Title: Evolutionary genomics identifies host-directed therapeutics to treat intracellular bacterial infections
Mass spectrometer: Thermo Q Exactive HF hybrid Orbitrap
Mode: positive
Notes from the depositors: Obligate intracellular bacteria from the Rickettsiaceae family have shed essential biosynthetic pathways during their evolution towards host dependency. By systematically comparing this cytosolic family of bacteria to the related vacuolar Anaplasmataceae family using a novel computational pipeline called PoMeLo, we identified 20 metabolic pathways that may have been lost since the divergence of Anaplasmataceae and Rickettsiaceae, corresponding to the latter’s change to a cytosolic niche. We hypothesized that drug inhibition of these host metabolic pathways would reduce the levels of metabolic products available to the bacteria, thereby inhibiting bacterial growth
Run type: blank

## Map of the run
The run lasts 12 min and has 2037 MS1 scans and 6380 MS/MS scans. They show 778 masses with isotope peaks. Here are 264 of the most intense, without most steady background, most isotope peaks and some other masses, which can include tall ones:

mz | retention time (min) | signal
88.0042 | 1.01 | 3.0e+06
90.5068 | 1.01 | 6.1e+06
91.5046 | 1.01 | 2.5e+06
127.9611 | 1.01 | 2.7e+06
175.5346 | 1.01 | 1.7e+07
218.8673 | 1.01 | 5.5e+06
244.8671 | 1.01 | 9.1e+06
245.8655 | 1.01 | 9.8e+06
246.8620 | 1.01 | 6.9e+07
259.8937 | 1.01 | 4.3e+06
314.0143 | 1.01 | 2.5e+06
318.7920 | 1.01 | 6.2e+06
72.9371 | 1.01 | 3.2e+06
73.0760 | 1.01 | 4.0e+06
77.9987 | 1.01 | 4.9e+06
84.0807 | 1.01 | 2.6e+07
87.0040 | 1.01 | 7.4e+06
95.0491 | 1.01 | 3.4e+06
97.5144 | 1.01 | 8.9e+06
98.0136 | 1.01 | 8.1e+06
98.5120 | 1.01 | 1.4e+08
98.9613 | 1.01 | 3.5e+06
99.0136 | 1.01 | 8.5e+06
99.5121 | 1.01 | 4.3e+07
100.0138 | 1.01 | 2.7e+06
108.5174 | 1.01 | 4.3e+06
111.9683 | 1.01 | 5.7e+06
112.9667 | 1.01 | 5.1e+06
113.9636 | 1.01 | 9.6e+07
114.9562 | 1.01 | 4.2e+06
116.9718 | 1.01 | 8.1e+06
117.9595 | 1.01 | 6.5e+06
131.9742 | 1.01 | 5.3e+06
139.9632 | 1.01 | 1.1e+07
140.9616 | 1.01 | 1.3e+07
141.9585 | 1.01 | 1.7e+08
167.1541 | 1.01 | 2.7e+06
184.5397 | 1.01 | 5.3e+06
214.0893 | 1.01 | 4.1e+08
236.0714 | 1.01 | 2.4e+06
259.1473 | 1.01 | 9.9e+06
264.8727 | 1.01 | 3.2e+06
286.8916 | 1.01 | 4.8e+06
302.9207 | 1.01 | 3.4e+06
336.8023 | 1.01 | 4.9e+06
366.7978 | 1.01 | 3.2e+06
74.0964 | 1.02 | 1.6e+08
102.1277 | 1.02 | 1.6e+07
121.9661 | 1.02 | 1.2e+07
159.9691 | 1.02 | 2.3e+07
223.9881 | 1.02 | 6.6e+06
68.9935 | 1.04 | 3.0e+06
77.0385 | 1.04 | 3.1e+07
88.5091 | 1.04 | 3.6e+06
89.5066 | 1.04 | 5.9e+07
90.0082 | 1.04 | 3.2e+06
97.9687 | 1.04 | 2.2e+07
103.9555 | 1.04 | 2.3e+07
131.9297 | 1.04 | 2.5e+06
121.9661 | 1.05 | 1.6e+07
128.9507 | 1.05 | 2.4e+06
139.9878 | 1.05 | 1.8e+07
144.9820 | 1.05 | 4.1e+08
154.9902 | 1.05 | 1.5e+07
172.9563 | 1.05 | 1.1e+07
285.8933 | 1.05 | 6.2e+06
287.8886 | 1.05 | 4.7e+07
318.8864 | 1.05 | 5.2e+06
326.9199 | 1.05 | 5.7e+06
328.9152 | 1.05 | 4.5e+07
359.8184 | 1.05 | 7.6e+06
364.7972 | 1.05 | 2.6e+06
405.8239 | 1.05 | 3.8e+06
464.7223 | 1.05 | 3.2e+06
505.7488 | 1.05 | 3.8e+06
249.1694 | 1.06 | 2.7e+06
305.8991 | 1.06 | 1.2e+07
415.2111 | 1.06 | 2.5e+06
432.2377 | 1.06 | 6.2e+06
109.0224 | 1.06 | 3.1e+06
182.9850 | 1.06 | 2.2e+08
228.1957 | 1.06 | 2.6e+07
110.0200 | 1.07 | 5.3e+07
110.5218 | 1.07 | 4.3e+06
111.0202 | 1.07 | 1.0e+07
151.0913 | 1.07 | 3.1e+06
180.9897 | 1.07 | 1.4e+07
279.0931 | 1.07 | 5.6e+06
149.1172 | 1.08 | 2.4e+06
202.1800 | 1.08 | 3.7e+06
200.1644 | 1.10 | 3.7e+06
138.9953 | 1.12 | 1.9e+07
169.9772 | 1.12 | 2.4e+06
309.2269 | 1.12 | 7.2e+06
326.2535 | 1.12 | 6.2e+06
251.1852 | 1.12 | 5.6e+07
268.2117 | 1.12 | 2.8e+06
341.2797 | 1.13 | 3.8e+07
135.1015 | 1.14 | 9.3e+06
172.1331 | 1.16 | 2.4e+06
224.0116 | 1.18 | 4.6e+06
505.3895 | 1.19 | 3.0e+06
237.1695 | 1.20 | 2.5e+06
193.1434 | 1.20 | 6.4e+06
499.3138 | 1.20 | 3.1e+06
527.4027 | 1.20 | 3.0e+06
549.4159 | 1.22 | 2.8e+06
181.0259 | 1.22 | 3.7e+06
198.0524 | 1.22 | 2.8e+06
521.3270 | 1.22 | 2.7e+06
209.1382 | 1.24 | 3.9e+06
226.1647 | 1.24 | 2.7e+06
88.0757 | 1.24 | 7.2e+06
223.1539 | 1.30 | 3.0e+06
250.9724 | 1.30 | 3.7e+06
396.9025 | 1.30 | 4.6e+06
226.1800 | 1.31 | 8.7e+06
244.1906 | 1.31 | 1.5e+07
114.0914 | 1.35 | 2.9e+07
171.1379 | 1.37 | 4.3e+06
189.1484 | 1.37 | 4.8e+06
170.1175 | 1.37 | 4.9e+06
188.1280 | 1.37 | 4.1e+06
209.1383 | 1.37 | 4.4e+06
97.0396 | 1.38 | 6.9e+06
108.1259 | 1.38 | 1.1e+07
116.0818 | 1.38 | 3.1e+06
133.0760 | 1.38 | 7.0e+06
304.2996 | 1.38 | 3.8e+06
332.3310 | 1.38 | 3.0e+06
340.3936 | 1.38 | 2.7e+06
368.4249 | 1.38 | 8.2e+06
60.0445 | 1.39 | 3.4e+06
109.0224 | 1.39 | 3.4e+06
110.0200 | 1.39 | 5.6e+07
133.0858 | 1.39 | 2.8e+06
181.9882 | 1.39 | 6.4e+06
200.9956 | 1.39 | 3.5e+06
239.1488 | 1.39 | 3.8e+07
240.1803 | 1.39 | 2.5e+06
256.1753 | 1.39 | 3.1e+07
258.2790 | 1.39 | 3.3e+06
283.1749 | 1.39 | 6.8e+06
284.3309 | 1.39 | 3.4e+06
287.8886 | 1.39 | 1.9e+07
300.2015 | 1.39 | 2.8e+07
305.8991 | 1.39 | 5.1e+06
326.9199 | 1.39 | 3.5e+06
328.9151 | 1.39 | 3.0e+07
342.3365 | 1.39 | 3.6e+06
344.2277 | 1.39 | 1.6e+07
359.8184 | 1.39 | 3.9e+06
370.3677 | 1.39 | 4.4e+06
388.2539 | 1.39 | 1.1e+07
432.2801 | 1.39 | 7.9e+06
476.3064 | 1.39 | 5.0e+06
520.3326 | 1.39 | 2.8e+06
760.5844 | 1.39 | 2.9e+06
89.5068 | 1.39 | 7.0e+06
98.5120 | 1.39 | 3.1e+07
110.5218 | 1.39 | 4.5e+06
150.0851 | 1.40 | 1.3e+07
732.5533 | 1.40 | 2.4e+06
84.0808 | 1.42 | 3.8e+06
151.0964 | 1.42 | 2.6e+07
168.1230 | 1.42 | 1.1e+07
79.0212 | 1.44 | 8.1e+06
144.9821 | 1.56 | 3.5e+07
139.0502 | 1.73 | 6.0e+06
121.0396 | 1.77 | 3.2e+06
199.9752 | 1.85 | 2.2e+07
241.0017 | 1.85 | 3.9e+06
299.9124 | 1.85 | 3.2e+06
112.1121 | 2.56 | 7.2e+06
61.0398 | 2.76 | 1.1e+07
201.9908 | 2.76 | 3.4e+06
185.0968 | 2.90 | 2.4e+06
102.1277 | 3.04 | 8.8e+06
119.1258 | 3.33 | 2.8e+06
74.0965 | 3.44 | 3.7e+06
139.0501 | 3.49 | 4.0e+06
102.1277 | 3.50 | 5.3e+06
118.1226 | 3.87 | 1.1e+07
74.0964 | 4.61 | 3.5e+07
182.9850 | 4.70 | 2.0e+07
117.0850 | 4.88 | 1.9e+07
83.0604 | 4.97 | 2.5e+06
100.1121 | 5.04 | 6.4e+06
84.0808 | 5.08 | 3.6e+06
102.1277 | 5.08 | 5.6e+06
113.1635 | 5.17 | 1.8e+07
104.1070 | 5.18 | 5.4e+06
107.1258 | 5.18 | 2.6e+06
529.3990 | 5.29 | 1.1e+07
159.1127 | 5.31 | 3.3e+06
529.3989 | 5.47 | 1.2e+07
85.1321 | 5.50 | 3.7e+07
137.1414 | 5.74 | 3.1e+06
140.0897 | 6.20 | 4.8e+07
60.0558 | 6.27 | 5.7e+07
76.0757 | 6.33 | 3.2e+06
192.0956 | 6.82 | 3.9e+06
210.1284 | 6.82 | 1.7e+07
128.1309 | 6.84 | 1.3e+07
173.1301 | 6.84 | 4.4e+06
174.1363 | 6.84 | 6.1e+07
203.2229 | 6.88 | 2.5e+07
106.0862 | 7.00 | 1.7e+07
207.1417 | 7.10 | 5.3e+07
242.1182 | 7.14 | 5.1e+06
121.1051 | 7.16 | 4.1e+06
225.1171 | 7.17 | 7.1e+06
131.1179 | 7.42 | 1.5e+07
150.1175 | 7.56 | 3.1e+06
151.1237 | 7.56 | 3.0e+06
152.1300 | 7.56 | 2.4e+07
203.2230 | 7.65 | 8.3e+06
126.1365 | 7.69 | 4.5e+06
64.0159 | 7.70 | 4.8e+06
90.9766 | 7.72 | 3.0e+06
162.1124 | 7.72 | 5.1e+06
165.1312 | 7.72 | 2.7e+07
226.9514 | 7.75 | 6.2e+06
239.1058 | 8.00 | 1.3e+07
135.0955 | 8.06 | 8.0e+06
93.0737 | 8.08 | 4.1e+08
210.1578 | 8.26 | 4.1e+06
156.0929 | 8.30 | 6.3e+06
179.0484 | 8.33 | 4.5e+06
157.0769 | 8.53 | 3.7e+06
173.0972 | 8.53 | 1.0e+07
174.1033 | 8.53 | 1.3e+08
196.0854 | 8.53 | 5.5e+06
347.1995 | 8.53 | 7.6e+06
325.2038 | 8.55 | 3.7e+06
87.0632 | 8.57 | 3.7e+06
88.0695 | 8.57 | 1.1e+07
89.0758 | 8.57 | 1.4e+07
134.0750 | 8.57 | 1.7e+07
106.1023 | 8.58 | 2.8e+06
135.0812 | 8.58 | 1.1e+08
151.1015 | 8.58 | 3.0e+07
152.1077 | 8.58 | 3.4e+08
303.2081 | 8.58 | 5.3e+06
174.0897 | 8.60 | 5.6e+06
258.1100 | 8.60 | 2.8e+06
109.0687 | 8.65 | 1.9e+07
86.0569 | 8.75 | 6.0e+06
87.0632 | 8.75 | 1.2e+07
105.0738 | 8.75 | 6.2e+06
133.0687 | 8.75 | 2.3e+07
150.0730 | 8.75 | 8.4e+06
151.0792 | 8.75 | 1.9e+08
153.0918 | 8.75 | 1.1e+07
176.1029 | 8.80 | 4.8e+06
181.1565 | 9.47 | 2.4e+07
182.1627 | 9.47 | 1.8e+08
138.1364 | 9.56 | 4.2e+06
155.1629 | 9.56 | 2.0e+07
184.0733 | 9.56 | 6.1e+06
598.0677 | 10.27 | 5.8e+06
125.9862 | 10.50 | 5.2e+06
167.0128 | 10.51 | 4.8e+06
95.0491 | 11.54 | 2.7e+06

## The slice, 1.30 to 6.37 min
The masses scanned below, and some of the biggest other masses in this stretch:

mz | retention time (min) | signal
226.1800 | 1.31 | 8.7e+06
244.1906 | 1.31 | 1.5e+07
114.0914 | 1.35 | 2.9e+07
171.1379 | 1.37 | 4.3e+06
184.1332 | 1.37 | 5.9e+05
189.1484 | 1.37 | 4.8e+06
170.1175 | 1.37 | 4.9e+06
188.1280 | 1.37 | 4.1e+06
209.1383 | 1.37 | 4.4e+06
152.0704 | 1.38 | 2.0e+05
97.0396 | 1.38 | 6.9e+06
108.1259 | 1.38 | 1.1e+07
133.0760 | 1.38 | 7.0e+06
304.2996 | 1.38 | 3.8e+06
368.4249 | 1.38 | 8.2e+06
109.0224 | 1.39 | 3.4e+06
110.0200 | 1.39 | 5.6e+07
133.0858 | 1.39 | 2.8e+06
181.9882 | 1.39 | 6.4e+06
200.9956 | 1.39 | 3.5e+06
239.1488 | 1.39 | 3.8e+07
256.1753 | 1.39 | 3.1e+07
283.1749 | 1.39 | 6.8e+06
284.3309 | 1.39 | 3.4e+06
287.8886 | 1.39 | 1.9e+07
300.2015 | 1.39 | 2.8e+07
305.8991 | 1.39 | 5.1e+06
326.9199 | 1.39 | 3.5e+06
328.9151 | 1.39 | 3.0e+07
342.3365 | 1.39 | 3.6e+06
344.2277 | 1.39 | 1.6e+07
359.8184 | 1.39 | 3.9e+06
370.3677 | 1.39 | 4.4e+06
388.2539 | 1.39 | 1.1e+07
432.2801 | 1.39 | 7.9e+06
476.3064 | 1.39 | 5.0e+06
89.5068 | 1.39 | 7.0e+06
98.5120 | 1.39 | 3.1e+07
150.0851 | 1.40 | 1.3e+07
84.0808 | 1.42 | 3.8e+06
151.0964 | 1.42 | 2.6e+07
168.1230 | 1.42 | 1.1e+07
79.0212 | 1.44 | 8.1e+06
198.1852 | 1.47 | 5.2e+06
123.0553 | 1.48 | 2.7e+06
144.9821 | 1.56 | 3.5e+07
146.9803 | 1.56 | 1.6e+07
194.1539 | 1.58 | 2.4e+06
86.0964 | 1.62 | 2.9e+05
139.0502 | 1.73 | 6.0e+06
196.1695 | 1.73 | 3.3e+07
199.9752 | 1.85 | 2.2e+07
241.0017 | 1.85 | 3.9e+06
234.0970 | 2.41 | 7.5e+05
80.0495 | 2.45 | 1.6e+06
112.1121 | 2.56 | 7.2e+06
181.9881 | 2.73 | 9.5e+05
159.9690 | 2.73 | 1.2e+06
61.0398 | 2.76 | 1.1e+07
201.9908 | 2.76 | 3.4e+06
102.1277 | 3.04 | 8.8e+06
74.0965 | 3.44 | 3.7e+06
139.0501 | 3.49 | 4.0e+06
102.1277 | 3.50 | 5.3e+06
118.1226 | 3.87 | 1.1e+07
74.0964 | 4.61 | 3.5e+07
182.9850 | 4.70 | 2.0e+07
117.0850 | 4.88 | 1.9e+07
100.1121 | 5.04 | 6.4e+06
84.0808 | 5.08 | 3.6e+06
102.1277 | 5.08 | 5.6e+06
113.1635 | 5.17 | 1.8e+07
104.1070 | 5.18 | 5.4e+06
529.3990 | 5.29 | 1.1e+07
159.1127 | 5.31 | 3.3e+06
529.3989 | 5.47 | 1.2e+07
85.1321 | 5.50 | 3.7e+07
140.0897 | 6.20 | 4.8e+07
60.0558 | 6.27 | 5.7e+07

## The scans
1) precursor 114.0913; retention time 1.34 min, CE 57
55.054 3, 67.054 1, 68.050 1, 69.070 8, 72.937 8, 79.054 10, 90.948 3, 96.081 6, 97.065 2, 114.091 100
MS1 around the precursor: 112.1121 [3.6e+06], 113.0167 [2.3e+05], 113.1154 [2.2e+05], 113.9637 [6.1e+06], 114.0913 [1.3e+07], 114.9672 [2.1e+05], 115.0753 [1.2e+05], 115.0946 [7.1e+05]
Ion formula C6H12NO+; adduct and structure open. Estimated probability 1.00.

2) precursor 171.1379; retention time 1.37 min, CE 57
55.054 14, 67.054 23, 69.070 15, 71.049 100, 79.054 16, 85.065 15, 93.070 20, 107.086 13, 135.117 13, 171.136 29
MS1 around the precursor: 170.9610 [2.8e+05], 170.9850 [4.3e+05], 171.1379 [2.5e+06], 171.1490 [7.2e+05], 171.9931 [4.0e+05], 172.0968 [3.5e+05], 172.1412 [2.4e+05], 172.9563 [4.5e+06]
Assigned product ions: 93.070 C7H9+, 79.054 C6H7+, 71.049 C4H7O+, 67.054 C5H7+. Ion formula C10H19O2+; adduct and structure open. Estimated probability 1.00.

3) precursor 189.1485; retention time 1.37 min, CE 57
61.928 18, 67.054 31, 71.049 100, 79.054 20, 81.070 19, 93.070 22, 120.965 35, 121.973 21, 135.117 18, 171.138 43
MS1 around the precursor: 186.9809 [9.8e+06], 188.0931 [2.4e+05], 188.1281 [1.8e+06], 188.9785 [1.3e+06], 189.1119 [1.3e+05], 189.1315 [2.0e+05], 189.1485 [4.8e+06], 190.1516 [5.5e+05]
Likely formula C10H20O3 ([M+H]+, ion C10H21O3+). Estimated probability 0.90.
Candidates for C10H20O3 [M+H]+, with the chance of each:
6% 10-Hydroxydecanoic acid, O=C(O)CCCCCCCCCO
4% 2,6-Dimethyl-7-octene-2,3,6-triol, C=CC(C)(O)CCC(O)C(C)(C)O
90% none of these

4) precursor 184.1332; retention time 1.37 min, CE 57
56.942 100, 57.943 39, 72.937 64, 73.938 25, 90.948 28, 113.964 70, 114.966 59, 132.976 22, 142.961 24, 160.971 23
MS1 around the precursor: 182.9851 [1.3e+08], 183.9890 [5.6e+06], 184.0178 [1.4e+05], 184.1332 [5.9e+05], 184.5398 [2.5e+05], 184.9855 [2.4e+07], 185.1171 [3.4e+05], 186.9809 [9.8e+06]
Likely inorganic or metal-containing ion. Estimated probability 0.80. The spectrum may be mixed.

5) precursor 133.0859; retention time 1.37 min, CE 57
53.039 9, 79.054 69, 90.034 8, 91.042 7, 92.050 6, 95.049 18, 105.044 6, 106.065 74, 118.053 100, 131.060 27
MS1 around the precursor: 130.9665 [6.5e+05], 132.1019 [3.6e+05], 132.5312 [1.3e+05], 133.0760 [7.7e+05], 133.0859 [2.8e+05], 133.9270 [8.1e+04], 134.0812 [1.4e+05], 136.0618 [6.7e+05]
Precursor loses 3 H2O to 79.054. No confident formula. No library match. The spectrum may be mixed.

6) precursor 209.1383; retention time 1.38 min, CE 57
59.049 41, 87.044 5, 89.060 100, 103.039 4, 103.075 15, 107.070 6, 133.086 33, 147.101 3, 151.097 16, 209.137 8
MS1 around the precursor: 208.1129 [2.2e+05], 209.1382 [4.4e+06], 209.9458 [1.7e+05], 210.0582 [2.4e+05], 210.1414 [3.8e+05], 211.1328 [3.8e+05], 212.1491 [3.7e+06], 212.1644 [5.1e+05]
Assigned product ions: 151.097 C6H15O4+, 133.086 C6H13O3+, 107.070 C4H11O3+, 103.075 C5H11O2+, 89.060 C4H9O2+, 59.049 C3H7O+. Likely formula C9H20O5 ([M+H]+, ion C9H21O5+). Estimated probability 0.99.
Candidates for C9H20O5 [M+H]+, with the chance of each:
16% 2-[2-[2-(2-hydroxyethoxy)ethoxy]ethoxy]propan-1-ol, CC(CO)OCCOCCOCCO (in silico)
6% COCCOCCOCCOCCO
78% none of these

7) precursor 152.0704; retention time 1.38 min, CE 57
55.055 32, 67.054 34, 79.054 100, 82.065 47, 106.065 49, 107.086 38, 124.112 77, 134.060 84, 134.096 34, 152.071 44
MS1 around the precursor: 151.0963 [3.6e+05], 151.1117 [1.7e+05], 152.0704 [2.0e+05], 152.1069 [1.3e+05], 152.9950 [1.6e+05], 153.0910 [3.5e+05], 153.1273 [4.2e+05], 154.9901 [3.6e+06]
Precursor loses H2O to 134.060, CH2O2 to 106.065. Likely formula C8H9NO2 ([M+H]+, ion C8H10NO2+). Estimated probability 0.86. The spectrum may be mixed.
Candidates for C8H9NO2 [M+H]+, with the chance of each:
25% 1,2,3,6-Tetrahydrophthalimide, O=C1NC(=O)C2CC=CCC12
8% 2-Amino-3-methylbenzoic acid, Cc1cccc(C(=O)O)c1N
5% Coclauril, N#CC=C1C=CC(O)CC1O
3% Phenylglycine, NC(C(=O)O)c1ccccc1
3% Mandelamide, NC(=O)C(O)c1ccccc1
56% none of these

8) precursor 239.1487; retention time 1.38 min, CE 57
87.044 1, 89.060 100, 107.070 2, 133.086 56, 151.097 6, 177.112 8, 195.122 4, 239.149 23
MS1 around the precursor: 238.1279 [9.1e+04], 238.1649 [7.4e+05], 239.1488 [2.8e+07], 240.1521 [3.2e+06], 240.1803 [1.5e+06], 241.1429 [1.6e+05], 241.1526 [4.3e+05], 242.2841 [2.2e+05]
Ion formula C10H23O6+; adduct and structure open. Estimated probability 1.00.

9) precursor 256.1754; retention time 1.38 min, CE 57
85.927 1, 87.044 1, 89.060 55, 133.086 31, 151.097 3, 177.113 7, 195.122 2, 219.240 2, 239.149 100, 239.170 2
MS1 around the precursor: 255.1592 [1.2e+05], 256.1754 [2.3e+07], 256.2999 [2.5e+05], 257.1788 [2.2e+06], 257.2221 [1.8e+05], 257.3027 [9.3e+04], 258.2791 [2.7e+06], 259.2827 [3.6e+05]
Fragment formulas: 239.149 C10H23O6+, 177.113 C8H17O4+, 133.086 C6H13O3+, 89.060 C4H9O2+. pentaethylene glycol, OCCOCCOCCOCCOCCO; C10H22O6, [M+NH4]+. No standard was run. Estimated probability 0.91.
Candidates for C10H22O6 [M+NH4]+, with the chance of each:
91% pentaethylene glycol, OCCOCCOCCOCCOCCO
9% none of these

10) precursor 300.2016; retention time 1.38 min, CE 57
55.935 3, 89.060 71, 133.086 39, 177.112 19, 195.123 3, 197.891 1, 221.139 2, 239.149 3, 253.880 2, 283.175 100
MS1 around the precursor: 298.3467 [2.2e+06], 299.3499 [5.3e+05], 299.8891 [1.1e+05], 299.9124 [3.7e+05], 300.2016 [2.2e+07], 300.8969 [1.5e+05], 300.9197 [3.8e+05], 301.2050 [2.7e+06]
Assigned product ions: 283.175 C12H27O7+, 133.086 C6H13O3+, 89.060 C4H9O2+. Hexaethylene glycol, OCCOCCOCCOCCOCCOCCO; C12H26O7, [M+NH4]+. No standard was run. Estimated probability 0.94.
Candidates for C12H26O7 [M+NH4]+, with the chance of each:
94% Hexaethylene glycol, OCCOCCOCCOCCOCCOCCO
6% none of these

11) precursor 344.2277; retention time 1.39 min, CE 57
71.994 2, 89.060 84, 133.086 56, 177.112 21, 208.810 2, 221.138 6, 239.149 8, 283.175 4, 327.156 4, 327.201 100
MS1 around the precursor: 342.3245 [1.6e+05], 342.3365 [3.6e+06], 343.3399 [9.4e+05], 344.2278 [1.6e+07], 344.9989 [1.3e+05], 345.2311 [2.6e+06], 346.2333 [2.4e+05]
Precursor loses NH3 to 327.201. Likely heptaethylene glycol, OCCOCCOCCOCCOCCOCCOCCO (C14H30O8, [M+NH4]+). Estimated probability 0.71.
Candidates for C14H30O8 [M+NH4]+, with the chance of each:
71% heptaethylene glycol, OCCOCCOCCOCCOCCOCCOCCO
29% none of these

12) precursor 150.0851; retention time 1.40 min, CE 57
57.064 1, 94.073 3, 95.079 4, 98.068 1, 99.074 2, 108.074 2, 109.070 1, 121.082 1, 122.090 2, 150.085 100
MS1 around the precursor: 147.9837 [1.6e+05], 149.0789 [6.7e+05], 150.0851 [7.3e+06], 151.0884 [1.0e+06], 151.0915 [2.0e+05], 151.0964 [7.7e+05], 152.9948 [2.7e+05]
Precursor loses CO to 122.090, C2H2O to 108.074. No confident formula. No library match.

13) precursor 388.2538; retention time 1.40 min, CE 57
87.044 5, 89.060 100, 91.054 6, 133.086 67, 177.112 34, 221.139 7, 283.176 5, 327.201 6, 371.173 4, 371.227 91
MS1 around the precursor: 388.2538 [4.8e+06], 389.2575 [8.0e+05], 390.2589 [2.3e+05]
Peaks explained: 371.227 C16H35O9+, 133.086 C6H13O3+, 89.060 C4H9O2+. Octaethylene glycol, OCCOCCOCCOCCOCCOCCOCCOCCO; C16H34O9, [M+NH4]+. No standard was run. Estimated probability 0.92. Likely class: Organooxygen compounds.
Candidates for C16H34O9 [M+NH4]+, with the chance of each:
92% Octaethylene glycol, OCCOCCOCCOCCOCCOCCOCCOCCO
8% none of these

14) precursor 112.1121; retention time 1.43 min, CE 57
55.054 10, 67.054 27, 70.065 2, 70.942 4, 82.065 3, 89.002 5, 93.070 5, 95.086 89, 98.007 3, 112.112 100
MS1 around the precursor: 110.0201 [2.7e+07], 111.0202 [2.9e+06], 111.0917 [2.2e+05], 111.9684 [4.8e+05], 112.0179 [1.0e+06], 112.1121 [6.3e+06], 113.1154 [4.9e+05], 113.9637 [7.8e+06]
Ion formula C7H14N+; adduct and structure open. Estimated probability 1.00.

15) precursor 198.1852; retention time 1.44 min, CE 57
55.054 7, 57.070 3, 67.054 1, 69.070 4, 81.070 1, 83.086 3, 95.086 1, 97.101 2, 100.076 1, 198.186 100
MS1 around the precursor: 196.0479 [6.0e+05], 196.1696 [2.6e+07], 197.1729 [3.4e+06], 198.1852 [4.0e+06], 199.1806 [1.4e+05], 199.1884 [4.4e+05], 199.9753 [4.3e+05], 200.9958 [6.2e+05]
Assigned product ions: 69.070 C5H9+, 55.054 C4H7+. Azacyclotridecan-2-one, C12H23NO, [M+H]+, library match (level 2). SMILES O=C1CCCCCCCCCCCN1 The spectrum does not separate it from N-Octyl-2-pyrrolidone (CCCCCCCCN1CCCC1=O).

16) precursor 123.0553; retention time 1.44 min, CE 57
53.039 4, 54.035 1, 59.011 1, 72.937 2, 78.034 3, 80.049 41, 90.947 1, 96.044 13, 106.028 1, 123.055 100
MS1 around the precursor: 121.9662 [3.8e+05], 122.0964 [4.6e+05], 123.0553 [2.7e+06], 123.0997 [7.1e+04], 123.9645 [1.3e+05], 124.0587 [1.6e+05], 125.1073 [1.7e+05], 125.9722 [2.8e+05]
Nicotinamide, C6H6N2O, [M+H]+, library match (level 2). SMILES NC(=O)c1cccnc1

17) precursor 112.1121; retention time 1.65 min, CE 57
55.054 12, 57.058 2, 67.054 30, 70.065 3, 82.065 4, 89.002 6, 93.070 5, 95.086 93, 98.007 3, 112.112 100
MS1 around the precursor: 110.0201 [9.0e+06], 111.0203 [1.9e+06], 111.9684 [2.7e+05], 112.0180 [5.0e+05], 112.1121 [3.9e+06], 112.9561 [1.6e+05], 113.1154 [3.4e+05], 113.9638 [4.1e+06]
Ion formula C7H14N+; adduct and structure open. Estimated probability 1.00.

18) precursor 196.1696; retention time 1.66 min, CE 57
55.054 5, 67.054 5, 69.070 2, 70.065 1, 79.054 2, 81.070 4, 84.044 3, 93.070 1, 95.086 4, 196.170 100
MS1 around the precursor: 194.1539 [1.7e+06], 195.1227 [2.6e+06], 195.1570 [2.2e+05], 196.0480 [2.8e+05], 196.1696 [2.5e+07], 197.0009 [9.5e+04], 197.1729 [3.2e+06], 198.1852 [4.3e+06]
Likely formula C12H21NO ([M+H]+, ion C12H22NO+). Estimated probability 0.75.
Candidates for C12H21NO [M+H]+, with the chance of each:
17% 5-[(E)-oct-1-enyl]pyrrolidin-2-one, CCCCCCC=CC1CCC(=O)N1
83% none of these

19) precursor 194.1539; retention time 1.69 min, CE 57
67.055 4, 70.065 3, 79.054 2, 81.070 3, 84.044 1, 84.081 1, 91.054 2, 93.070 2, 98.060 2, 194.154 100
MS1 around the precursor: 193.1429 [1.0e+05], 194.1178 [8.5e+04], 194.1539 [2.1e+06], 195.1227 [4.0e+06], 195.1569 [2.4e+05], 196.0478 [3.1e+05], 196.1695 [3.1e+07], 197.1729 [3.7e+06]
Likely formula C12H19NO ([M+H]+, ion C12H20NO+). Estimated probability 0.85.
Candidates for C12H19NO [M+H]+, with the chance of each:
15% 1-azatricyclo[7.3.1.05,13]tridecan-2-one, O=C1CCC2CCCC3CCCN1C32
6% 4-methyl-9-azatricyclo[7.3.0.03,5]dodecan-8-one, CC1C2CCC(=O)N3CCCC3CC12
5% C=CCC1CCCC(=O)N2CCCC12
74% none of these

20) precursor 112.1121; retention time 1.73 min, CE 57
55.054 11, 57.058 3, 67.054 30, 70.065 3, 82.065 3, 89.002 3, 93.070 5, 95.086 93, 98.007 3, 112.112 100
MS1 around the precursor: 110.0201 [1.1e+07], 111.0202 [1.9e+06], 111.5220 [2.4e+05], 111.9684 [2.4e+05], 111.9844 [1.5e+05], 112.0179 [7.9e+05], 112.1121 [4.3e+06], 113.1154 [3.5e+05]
Ion formula C7H14N+; adduct and structure open. Estimated probability 1.00.

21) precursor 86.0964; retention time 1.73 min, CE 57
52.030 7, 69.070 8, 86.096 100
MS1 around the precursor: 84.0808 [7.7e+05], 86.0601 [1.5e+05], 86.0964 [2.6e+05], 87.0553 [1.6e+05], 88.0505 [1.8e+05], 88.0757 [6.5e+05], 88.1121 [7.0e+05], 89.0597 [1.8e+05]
Ion formula C5H12N+; adduct and structure open. Estimated probability 1.00.

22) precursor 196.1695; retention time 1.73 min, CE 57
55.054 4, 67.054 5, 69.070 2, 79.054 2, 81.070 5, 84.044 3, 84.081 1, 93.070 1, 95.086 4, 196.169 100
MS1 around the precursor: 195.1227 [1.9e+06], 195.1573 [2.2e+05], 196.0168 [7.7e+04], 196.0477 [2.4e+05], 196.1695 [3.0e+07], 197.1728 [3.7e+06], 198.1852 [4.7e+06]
Likely formula C12H21NO ([M+H]+, ion C12H22NO+). Estimated probability 0.75.
Candidates for C12H21NO [M+H]+, with the chance of each:
17% 5-[(E)-oct-1-enyl]pyrrolidin-2-one, CCCCCCC=CC1CCC(=O)N1
83% none of these

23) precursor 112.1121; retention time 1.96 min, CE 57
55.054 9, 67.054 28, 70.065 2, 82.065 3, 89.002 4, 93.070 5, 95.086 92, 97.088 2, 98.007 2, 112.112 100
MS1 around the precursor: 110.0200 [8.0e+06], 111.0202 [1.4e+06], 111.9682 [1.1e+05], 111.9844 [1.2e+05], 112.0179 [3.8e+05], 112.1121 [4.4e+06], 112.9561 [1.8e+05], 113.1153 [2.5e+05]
Ion formula C7H14N+; adduct and structure open. Estimated probability 1.00.

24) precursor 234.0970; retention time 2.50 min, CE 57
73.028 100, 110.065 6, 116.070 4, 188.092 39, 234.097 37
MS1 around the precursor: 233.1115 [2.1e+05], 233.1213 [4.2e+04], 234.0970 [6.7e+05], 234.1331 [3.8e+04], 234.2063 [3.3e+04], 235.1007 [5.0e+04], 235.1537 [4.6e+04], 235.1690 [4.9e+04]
Fragment formulas: 188.092 C8H14NO4+, 73.028 C3H5O2+. Ion formula C9H16NO6+; adduct and structure open. Estimated probability 0.99.
Candidates for C9H15NO6 [M+H]+, with the chance of each:
42% 2-[bis(2-formyloxyethyl)amino]ethyl formate, O=COCCN(CCOC=O)CCOC=O
5% 3-[bis(2-formyloxyethyl)amino]propanoic acid, O=COCCN(CCOC=O)CCC(=O)O
4% 3-[bis(2-carboxyethyl)amino]propanoic acid, O=C(O)CCN(CCC(=O)O)CCC(=O)O
49% none of these

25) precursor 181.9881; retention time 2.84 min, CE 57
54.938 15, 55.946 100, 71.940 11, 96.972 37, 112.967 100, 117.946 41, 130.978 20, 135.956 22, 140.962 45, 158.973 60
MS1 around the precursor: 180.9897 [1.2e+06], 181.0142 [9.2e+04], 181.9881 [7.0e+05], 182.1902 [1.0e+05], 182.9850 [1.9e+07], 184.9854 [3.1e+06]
Likely inorganic or metal-containing ion. Estimated probability 0.80.

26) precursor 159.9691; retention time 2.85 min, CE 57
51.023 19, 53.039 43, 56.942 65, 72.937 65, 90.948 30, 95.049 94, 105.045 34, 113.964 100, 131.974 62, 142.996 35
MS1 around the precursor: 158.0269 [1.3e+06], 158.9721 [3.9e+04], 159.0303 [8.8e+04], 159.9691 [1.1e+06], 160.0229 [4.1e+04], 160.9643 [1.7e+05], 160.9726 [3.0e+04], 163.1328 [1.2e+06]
Reads as iron adduct ion (FeC3H6NO3+). Estimated probability 0.97.

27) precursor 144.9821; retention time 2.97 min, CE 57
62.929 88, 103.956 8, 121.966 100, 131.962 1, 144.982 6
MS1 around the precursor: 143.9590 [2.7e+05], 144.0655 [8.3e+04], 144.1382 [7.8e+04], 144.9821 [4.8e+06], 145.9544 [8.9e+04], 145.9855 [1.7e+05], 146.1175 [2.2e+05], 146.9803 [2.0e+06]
Likely inorganic or metal-containing ion. Estimated probability 0.80.

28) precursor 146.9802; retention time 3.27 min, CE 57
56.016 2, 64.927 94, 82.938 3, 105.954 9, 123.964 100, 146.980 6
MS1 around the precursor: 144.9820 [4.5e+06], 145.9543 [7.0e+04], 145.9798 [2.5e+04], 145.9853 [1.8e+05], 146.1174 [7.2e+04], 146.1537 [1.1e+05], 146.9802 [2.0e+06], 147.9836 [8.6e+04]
Likely inorganic or metal-containing ion. Estimated probability 0.80.

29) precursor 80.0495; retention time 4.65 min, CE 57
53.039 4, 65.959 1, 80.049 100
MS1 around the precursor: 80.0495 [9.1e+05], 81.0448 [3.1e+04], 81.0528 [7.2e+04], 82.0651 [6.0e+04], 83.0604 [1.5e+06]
Precursor loses HCN to 53.039. Ion formula C5H6N+; adduct and structure open. Possibly formed in the source. Estimated probability 0.99.

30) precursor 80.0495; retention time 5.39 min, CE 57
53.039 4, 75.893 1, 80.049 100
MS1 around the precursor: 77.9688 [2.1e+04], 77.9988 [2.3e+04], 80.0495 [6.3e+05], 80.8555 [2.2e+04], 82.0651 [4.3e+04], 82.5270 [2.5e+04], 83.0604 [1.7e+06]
Ion formula C5H6N+; adduct and structure open. Possibly formed in the source. Estimated probability 0.99.

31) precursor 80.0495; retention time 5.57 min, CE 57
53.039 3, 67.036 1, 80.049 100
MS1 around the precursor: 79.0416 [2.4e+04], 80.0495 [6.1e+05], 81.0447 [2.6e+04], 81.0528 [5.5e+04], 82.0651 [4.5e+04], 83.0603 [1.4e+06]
Precursor loses HCN to 53.039. Ion formula C5H6N+; adduct and structure open. Possibly formed in the source. Estimated probability 0.99.

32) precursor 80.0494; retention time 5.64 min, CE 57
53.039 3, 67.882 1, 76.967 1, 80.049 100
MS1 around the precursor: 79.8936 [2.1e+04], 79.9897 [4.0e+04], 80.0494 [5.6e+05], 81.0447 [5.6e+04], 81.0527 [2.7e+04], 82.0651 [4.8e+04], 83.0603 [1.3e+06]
Ion formula C5H6N+; adduct and structure open. Possibly formed in the source. Estimated probability 0.99.

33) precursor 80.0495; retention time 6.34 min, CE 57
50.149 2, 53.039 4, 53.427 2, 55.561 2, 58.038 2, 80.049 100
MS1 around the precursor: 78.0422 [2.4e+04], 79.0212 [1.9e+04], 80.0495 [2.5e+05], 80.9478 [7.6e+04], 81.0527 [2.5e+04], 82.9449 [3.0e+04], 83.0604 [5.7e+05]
Precursor loses HCN to 53.039. Ion formula C5H6N+; adduct and structure open. Possibly formed in the source.

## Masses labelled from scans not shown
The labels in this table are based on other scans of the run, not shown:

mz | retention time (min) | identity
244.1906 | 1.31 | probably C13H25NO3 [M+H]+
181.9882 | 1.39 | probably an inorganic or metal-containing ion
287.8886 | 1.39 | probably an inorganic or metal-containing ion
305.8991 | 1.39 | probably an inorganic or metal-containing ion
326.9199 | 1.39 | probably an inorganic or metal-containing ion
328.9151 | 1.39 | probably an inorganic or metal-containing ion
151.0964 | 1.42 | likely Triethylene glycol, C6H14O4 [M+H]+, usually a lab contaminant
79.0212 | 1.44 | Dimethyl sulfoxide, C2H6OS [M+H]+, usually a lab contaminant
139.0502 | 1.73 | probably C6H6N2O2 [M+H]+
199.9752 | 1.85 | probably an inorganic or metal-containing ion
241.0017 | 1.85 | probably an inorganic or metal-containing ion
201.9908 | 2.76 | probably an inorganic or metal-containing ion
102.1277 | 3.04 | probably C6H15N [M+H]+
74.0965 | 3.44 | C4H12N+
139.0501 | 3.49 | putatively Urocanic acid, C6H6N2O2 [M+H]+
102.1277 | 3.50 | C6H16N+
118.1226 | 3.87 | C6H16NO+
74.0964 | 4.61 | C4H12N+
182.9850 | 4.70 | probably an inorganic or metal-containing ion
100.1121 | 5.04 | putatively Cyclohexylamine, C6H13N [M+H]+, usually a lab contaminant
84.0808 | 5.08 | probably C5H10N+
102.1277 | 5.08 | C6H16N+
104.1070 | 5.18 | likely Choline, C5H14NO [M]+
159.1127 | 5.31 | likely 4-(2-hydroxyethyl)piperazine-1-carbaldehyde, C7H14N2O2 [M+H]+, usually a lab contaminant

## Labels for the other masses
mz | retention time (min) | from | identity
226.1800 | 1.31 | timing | probably [M+H-H2O]+ of the molecule that gives 244.1906 (C13H25NO3)
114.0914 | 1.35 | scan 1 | C6H12NO+
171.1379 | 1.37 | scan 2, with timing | probably [M+H-H2O]+ of the molecule that gives 189.1484 (C10H20O3)
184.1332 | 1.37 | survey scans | probably an isotope peak of 182.1386
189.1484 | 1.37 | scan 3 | probably C10H20O3 [M+H]+
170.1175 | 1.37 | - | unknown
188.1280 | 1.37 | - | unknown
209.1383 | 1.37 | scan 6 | probably C9H20O5 [M+H]+
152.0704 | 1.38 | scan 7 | probably C8H9NO2 [M+H]+ (the spectrum may be mixed)
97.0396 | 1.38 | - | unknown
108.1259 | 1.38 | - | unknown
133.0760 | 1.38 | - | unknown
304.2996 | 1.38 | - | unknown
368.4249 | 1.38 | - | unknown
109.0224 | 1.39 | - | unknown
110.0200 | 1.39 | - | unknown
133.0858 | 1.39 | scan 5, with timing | probably an in-source fragment of the molecule that gives 256.1753 (pentaethylene glycol), usually a lab contaminant
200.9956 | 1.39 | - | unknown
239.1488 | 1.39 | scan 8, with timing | probably [M+H]+ of the molecule that gives 256.1753 (pentaethylene glycol), usually a lab contaminant
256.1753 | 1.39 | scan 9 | pentaethylene glycol, C10H22O6 [M+NH4]+, usually a lab contaminant
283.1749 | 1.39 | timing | probably [M+H]+ of the molecule that gives 300.2015 (Hexaethylene glycol), usually a lab contaminant
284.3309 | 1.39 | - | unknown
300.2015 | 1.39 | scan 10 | Hexaethylene glycol, C12H26O7 [M+NH4]+, usually a lab contaminant
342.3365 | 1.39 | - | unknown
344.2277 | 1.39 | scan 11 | likely heptaethylene glycol, C14H30O8 [M+NH4]+, usually a lab contaminant
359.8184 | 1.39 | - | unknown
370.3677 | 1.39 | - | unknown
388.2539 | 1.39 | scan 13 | Octaethylene glycol, C16H34O9 [M+NH4]+, usually a lab contaminant
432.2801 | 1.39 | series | likely a PEG-type polymer or detergent, one of a series 44.026 Da apart in neutral mass
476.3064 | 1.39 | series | likely a PEG-type polymer or detergent, one of a series 44.026 Da apart in neutral mass
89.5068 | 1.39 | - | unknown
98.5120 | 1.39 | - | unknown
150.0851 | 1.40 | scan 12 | unknown
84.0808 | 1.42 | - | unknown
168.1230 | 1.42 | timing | probably [M+NH4]+ of the molecule that gives 151.0964 (likely Triethylene glycol), usually a lab contaminant
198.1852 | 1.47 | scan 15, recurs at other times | putatively Azacyclotridecan-2-one or an isomer, C12H23NO [M+H]+, usually a lab contaminant (perhaps background, or a peak's tail)
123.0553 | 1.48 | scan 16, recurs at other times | putatively Nicotinamide, C6H6N2O [M+H]+ (perhaps background, or a peak's tail)
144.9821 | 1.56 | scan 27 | probably an inorganic or metal-containing ion
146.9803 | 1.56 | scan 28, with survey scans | probably an isotope peak of 144.9821
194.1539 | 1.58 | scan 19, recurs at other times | probably C12H19NO [M+H]+ (perhaps background, or a peak's tail)
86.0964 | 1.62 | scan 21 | C5H12N+
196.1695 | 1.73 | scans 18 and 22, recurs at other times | probably C12H21NO [M+H]+ (perhaps background, or a peak's tail)
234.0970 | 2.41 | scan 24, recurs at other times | C9H16NO6+ (perhaps background, or a peak's tail)
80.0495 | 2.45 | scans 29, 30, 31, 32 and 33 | C5H6N+
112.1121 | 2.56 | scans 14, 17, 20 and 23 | C7H14N+
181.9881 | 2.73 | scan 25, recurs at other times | probably an inorganic or metal-containing ion (perhaps background, or a peak's tail)
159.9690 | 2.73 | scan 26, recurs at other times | probably an iron adduct ion (perhaps background, or a peak's tail)
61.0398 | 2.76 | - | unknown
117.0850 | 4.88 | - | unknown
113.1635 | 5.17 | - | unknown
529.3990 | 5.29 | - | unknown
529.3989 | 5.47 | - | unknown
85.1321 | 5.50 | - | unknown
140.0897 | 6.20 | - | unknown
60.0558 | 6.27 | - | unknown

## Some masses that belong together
- At 1.31 min, 2 masses probably come from one molecule, C13H25NO3: 244.1906 [M+H]+ and 226.1800 [M+H-H2O]+.
- At 1.37 min, 2 masses probably come from one molecule, C10H20O3: 189.1484 [M+H]+ and 171.1379 [M+H-H2O]+.
- At 1.39 min, 3 masses probably come from one molecule, pentaethylene glycol (C10H22O6), usually a lab contaminant: 256.1753 [M+NH4]+, 239.1488 [M+H]+ and 133.0858 fragment.
- At 1.39 min, 2 masses probably come from one molecule, Hexaethylene glycol (C12H26O7), usually a lab contaminant: 300.2015 [M+NH4]+ and 283.1749 [M+H]+.
- At 1.42 min, 2 masses probably come from one molecule, likely Triethylene glycol (C6H14O4), usually a lab contaminant: 151.0964 [M+H]+ and 168.1230 [M+NH4]+.